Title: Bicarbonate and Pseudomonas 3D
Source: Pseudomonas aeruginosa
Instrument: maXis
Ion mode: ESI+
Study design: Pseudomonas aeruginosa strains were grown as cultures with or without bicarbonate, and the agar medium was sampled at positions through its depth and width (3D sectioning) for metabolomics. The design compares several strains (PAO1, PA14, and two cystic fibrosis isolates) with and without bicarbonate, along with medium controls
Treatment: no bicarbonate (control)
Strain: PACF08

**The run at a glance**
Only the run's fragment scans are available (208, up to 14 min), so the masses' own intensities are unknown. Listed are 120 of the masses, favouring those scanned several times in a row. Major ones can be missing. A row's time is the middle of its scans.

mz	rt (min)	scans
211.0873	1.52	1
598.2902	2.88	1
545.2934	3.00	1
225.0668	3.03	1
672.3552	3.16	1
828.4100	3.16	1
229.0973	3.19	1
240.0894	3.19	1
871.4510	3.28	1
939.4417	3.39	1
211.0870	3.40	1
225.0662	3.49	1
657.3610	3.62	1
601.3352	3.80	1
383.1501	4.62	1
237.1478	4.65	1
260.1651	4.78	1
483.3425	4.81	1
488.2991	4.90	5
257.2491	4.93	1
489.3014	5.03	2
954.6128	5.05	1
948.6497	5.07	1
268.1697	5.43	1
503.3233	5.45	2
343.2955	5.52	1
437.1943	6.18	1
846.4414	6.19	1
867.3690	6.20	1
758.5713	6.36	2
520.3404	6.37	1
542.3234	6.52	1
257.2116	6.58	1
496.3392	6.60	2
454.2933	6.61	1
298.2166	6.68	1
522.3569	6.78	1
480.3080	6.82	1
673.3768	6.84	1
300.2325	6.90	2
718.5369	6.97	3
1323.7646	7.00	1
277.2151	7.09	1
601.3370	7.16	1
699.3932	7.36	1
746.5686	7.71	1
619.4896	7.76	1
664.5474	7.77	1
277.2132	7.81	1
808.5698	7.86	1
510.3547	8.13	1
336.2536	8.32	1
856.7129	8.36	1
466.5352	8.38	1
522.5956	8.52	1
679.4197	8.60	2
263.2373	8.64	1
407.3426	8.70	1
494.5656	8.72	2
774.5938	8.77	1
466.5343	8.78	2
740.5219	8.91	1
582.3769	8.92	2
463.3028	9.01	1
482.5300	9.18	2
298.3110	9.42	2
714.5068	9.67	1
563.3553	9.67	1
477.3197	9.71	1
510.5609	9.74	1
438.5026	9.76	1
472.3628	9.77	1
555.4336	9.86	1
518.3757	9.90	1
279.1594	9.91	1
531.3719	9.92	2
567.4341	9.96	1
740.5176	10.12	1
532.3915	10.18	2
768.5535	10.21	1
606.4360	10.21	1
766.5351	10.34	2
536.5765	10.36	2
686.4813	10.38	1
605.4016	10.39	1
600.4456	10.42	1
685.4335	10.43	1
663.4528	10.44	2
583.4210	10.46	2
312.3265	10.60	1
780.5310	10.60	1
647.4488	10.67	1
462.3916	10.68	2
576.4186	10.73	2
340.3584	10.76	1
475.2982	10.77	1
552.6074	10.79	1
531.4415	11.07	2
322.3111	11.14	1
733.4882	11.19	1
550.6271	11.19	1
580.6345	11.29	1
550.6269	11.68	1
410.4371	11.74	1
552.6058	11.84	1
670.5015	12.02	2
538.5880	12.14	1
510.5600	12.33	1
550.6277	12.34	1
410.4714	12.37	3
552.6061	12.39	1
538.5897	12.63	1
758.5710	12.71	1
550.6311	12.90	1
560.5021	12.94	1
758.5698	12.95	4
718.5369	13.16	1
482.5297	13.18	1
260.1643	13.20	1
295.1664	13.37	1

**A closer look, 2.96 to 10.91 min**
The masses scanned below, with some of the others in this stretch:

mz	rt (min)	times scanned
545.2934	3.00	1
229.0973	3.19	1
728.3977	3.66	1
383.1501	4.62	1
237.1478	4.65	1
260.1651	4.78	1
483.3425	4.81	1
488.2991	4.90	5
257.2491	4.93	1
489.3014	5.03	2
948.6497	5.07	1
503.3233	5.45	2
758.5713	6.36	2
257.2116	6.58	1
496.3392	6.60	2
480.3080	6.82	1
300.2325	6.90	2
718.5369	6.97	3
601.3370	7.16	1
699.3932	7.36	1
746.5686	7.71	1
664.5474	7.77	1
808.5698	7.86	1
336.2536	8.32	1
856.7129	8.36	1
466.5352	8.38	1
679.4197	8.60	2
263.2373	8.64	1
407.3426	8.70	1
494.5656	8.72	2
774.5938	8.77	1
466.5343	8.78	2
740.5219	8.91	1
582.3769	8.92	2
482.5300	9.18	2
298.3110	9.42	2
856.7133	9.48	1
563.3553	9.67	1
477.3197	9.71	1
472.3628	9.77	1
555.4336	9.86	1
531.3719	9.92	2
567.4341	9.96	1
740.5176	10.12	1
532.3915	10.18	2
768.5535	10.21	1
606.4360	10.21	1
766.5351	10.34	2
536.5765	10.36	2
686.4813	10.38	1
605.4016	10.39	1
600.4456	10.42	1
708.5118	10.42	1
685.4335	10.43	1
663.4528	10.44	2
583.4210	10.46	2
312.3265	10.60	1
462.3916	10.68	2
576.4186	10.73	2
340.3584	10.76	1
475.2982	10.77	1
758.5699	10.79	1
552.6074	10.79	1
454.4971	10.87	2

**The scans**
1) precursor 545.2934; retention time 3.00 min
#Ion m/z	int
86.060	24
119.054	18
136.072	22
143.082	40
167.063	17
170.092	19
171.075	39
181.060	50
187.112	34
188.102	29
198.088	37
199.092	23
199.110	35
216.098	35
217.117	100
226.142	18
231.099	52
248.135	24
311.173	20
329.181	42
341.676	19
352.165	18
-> Low-mass fragments fit 86.060 C4H8NO+. No confident formula. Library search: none.

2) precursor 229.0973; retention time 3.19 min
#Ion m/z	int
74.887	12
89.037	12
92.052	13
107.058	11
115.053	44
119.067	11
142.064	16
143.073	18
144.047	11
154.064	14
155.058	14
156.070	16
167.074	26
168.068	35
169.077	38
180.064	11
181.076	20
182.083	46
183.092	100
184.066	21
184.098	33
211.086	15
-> Ion C13H13N2O2+, likely [M+H]+ of C13H12N2O2; structure open.
Peak assignments:
  211.086 C13H11N2O+ loss of H2O
  184.098 C12H12N2+•
  183.092 C12H11N2+ loss of CH2O2
  182.083 C12H10N2+•
  181.076 C12H9N2+ loss of CH4O2
  168.068 C11H8N2+•
  167.074 C12H9N+•
  154.064 C11H8N+ loss of C2H5NO2
  143.073 C10H9N+•
  142.064 C10H8N+ loss of C3H5NO2
  115.053 C9H7+
Candidates for C13H12N2O2 [M+H]+, with the chance of each:
  1,4,5,10-tetrahydrophenazine-1-carboxylic acid, O=C(O)C1C=CCC2=C1Nc1ccccc1N2, p=19%
  4-[(2-methyl-3-pyridinyl)amino]benzoic acid, Cc1ncccc1Nc1ccc(C(=O)O)cc1, p=3%
  something else, p=78%

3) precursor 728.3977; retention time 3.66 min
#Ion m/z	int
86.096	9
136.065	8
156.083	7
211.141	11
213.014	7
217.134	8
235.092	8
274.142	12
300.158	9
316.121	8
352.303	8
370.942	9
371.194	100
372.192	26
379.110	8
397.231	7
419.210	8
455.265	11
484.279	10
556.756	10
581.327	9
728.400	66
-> Low-mass fragments fit 86.096 C5H12N+. No confident formula. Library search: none.

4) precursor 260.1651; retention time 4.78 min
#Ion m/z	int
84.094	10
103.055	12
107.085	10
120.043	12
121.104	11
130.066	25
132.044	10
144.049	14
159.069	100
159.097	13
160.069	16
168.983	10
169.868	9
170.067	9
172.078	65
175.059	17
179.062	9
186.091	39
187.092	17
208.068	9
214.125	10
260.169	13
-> Ion C16H22NO2+, likely [M+H]+ of C16H21NO2; structure open.
Peak assignments:
  186.091 C12H12NO+ loss of C4H10O
  159.069 C10H9NO+•
  132.044 C8H6NO+
  130.066 C9H8N+
  107.085 C8H11+
  103.055 C8H7+
Candidates for C16H21NO2 [M+H]+, with the chance of each:
  2-(7-hydroxyheptyl)-1H-quinolin-4-one, O=c1cc(CCCCCCCO)[nH]c2ccccc12, p=19%
  something else, p=81%

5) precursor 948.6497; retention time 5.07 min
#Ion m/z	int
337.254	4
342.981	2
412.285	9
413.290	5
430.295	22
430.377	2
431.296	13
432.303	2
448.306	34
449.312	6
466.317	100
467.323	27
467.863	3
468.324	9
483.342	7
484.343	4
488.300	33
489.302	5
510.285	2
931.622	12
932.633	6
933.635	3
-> Composition C52H90N3O12+; not identified further. This ion alone may not settle the call.
Peak assignments:
  931.622 C52H87N2O12+ loss of NH3
  488.300 C28H42NO6+
  484.343 C30H46NO4+
  483.342 C26H47N2O6+
  448.306 C26H42NO5+
  430.295 C26H40NO4+
  413.290 C23H41O6+
  412.285 C26H38NO3+

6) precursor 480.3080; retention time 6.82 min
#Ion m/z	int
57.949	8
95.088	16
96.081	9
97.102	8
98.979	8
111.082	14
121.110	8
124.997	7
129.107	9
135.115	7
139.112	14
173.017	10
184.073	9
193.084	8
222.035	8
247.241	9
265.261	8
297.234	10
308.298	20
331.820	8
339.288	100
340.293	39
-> Composition C23H47NO7P+; not identified further. Class: Glycerophospholipids.
Peak assignments:
  339.288 C21H39O3+
  247.241 C18H31+
  193.084 C11H13O3+
  184.073 C5H15NO4P+
  139.112 C9H15O+
  97.102 C7H13+
  96.081 C6H10N+

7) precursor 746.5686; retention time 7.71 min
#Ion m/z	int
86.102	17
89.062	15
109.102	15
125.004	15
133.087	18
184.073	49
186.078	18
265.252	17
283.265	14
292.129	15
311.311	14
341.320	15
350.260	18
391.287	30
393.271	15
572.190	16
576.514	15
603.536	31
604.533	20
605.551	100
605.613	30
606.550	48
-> Tentative composition C41H81NO8P+. Class: Glycerophospholipids.
Peak assignments:
  605.551 C39H73O4+
  603.536 C39H71O4+
  341.320 C25H41+
  292.129 C12H23NO5P+
  283.265 C18H35O2+
  265.252 C18H33O+
  184.073 C5H15NO4P+

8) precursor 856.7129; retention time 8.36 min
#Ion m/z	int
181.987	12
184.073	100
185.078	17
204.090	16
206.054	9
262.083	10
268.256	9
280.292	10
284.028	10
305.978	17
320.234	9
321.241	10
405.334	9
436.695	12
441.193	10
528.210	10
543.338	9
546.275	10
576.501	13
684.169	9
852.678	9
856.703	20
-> Level 3: PC O-42:2 | C50H98NO7P | [M+H]+.
Peak assignments:
  576.501 C36H66NO4+
  405.334 C26H45O3+
  321.241 C20H33O3+
  320.234 C16H35NO3P+
  262.083 C10H17NO5P+
  184.073 C5H15NO4P+

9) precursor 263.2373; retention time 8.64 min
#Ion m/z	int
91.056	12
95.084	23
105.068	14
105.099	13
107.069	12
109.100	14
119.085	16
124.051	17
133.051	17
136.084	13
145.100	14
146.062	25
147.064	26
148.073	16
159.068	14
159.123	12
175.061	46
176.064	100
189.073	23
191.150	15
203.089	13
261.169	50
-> Low-mass fragments fit 119.085 C9H11+. No confident formula. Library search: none.

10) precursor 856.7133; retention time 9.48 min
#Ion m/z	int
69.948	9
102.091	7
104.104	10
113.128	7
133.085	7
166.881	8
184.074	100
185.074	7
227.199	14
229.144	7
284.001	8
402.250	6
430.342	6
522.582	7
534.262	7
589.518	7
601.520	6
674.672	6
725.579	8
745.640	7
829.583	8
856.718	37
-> Lipid: PC O-42:2 (C50H98NO7P, [M+H]+).
Peak assignments:
  856.718 C50H99NO7P+ (precursor)
  745.640 C44H90O6P+
  725.579 C43H82O6P+
  589.518 C38H69O4+
  430.342 C24H49NO3P+
  229.144 C12H21O4+
  227.199 C14H27O2+
  184.074 C5H15NO4P+
  102.091 C5H12NO+

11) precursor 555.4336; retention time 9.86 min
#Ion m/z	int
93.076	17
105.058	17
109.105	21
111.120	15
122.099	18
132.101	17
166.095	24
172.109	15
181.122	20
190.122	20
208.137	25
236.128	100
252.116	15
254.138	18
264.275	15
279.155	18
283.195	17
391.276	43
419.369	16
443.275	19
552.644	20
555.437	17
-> No confident formula. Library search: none.

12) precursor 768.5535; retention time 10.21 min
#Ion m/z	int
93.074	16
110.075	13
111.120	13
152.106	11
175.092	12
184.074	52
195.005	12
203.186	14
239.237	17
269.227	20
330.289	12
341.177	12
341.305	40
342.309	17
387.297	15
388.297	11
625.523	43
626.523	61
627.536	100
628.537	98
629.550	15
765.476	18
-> Composition C43H79NO8P+; not identified further. Class: Glycerophospholipids.
Peak assignments:
  629.550 C41H73O4+
  628.537 C37H75NO4P+
  627.536 C41H71O4+
  626.523 C37H73NO4P+
  625.523 C41H69O4+
  341.305 C21H41O3+
  269.227 C20H29+
  239.237 C16H31O+
  195.005 C5H8O6P+
  152.106 C9H14NO+

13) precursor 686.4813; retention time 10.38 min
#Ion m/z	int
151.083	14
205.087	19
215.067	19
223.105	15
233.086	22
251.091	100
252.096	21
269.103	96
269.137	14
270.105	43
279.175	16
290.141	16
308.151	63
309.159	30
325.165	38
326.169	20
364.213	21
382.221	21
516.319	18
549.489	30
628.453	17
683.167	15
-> No confident formula. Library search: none.

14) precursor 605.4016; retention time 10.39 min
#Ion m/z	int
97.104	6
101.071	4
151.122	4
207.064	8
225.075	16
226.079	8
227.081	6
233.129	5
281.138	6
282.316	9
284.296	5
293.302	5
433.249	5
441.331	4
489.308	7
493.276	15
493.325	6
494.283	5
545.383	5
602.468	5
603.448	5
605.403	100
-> Tentative composition C33H58NaO8+. This ion alone may not settle the call.
Peak assignments:
  605.403 C33H58NaO8+ (precursor)
  494.283 C25H43NaO8+•
  493.276 C25H42NaO8+
  441.331 C27H46NaO3+
  225.075 C11H13O5+
  207.064 C11H11O4+

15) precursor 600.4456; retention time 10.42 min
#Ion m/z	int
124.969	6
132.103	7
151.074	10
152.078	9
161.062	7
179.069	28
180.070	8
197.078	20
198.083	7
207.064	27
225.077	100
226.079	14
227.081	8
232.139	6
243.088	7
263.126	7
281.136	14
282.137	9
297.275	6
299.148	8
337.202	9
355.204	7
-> Ion C33H62NO8+, likely [M+NH4]+ of C33H58O8; structure open. This scan alone may not settle the call.
Peak assignments:
  299.148 C15H23O6+
  281.136 C15H21O5+
  263.126 C15H19O4+
  225.077 C11H13O5+
  207.064 C11H11O4+
  179.069 C10H11O3+
  151.074 C9H11O2+

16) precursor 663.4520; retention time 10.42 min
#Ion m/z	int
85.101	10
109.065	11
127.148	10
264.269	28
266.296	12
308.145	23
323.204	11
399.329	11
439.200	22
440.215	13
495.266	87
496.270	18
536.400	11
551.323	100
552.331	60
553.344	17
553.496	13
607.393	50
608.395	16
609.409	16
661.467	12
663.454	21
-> Tentative composition C42H64O4P+.

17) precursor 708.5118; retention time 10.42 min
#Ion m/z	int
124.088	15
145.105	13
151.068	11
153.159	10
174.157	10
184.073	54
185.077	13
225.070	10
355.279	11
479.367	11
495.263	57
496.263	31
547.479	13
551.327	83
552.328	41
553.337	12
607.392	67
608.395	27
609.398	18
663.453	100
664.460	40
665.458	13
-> Neutral losses: C2H7N to 663.453. No confident formula. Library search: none.

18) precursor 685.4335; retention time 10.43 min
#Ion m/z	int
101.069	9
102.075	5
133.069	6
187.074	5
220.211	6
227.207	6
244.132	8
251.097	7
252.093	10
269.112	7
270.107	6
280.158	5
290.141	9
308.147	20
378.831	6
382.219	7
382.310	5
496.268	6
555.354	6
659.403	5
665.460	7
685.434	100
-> Tentative composition C42H63NaO4P+. This ion alone may not settle the call.

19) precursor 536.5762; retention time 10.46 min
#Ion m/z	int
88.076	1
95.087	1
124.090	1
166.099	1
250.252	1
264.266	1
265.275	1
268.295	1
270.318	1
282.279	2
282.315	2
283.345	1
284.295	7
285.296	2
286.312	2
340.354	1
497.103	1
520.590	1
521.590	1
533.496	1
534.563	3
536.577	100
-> Tentatively N-octadecyloctadecanamide, CCCCCCCCCCCCCCCCCCNC(=O)CCCCCCCCCCCCCCCCC or a related isomer (C36H73NO, [M+H]+). Class: Fatty Acyls.
Peak assignments:
  536.577 C36H74NO+ (precursor)
  286.312 C18H40NO+
  284.295 C18H38NO+
  282.315 C19H40N+
  282.279 C18H36NO+
  264.266 C18H34N+
  250.252 C17H32N+
  95.087 C7H11+
  88.076 C4H10NO+

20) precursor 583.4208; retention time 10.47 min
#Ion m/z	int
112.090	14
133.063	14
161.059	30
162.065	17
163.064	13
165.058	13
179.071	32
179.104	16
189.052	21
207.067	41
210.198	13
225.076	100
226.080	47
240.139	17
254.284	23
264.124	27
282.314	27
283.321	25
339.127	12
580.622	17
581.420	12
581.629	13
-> Elutes with scan 15, and the two masses fit one molecule, C33H58O8, as [M+NH4]+ there and [M+H]+ here. That would make the ion C33H59O8+.

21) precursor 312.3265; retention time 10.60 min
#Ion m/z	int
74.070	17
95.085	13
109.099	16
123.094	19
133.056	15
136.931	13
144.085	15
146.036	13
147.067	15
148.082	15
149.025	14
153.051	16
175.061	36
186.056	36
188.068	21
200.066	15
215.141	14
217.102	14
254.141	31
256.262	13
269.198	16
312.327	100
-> Tentative composition C20H42NO+. This scan alone may not settle the call. Much of the strong signal is not assigned to this ion.

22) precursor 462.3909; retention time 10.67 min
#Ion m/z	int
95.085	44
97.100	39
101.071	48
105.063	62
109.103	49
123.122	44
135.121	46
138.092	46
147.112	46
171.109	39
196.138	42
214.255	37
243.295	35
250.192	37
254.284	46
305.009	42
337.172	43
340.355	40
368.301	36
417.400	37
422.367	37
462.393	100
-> Tentative composition C27H53NNaO3+. This ion alone may not settle the call. Much of the strong signal is not assigned to this ion.

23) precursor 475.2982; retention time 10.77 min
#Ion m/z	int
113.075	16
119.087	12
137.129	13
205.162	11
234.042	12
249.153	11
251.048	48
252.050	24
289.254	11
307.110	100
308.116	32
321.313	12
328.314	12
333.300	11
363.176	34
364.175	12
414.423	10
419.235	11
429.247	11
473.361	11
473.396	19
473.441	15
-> Tentative composition C28H44O4P+.

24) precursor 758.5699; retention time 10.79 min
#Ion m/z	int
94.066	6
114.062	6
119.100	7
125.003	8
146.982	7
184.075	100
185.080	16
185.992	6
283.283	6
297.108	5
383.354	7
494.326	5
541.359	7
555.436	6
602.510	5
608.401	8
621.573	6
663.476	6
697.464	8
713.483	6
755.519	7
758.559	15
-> Ion C42H81NO8P+, likely [M+H]+ of C42H80NO8P; structure open. Class: Glycerophospholipids.
Peak assignments:
  758.559 C42H81NO8P+ (precursor)
  663.476 C39H68O6P+
  555.436 C29H64O7P+
  494.326 C24H49NO7P+
  297.108 C11H22O7P+
  184.075 C12H10NO+
  94.066 C6H8N+

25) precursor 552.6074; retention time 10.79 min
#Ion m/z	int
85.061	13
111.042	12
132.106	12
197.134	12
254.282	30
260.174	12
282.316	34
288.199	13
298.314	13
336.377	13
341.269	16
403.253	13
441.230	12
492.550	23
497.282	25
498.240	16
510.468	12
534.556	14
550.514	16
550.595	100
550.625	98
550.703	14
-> Tentative composition C37H78NO+. Much of the strong signal is not assigned to this ion.

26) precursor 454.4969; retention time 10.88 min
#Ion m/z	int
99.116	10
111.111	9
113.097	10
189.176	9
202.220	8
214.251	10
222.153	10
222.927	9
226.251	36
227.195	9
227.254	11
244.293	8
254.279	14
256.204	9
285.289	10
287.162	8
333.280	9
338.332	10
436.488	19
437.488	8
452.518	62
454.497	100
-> Tentative composition C30H64NO+. This scan alone may not settle the call.

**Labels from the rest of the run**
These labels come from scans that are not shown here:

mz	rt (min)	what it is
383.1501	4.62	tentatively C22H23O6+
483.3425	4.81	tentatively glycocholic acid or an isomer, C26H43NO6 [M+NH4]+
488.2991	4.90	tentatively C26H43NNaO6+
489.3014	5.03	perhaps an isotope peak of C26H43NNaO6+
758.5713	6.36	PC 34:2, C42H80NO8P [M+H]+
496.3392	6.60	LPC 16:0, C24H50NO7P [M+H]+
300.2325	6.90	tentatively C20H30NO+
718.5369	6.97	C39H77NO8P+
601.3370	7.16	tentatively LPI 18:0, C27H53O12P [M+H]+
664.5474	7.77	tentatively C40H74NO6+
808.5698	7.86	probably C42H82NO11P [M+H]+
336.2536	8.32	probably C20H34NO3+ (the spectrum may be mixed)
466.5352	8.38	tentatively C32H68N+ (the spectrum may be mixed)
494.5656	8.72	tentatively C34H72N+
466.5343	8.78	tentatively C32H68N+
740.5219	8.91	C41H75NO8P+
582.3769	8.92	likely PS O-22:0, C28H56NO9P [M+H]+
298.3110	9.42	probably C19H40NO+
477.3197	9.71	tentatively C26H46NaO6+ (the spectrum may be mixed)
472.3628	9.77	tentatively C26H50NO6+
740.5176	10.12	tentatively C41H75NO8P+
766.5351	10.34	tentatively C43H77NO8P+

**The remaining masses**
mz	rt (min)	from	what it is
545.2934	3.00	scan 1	unknown
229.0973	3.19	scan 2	probably C13H12N2O2 [M+H]+
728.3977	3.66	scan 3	unknown
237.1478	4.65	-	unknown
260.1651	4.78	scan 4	probably C16H21NO2 [M+H]+
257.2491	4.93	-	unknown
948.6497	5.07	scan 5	probably C52H90N3O12+
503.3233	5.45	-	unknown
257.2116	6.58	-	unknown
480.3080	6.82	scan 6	C23H47NO7P+
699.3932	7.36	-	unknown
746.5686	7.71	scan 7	tentatively C41H81NO8P+
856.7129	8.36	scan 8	PC O-42:2, C50H98NO7P [M+H]+
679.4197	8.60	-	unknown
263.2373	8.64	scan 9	unknown
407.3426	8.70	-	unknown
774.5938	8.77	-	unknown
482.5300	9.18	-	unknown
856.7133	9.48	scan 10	PC O-42:2, C50H98NO7P [M+H]+
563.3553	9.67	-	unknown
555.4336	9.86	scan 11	unknown
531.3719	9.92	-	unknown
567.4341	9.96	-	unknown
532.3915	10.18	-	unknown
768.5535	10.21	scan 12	C43H79NO8P+
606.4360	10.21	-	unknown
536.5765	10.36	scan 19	tentatively N-octadecyloctadecanamide or an isomer, C36H73NO [M+H]+, usually a lab contaminant
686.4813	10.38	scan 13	unknown
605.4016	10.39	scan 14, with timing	probably [M+Na]+ of the molecule that gives 600.4456 (C33H58O8)
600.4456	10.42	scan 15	probably C33H58O8 [M+NH4]+
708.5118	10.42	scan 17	unknown
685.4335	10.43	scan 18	tentatively C42H63NaO4P+
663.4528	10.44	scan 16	tentatively C42H64O4P+
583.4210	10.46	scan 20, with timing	probably [M+H]+ of the molecule that gives 600.4456 (C33H58O8)
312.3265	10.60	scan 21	tentatively C20H42NO+ (the spectrum may be mixed)
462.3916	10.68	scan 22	tentatively C27H53NNaO3+ (the spectrum may be mixed)
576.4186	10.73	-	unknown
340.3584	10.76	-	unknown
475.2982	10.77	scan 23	tentatively C28H44O4P+
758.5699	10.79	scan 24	probably C42H80NO8P [M+H]+
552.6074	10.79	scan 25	tentatively C37H78NO+ (the spectrum may be mixed)
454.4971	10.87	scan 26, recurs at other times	tentatively C30H64NO+ (perhaps background, or a peak's tail)

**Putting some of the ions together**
- At 10.42 min, 3 masses probably come from one molecule, C33H58O8: 600.4456 [M+NH4]+, 583.4210 [M+H]+ and 605.4016 [M+Na]+.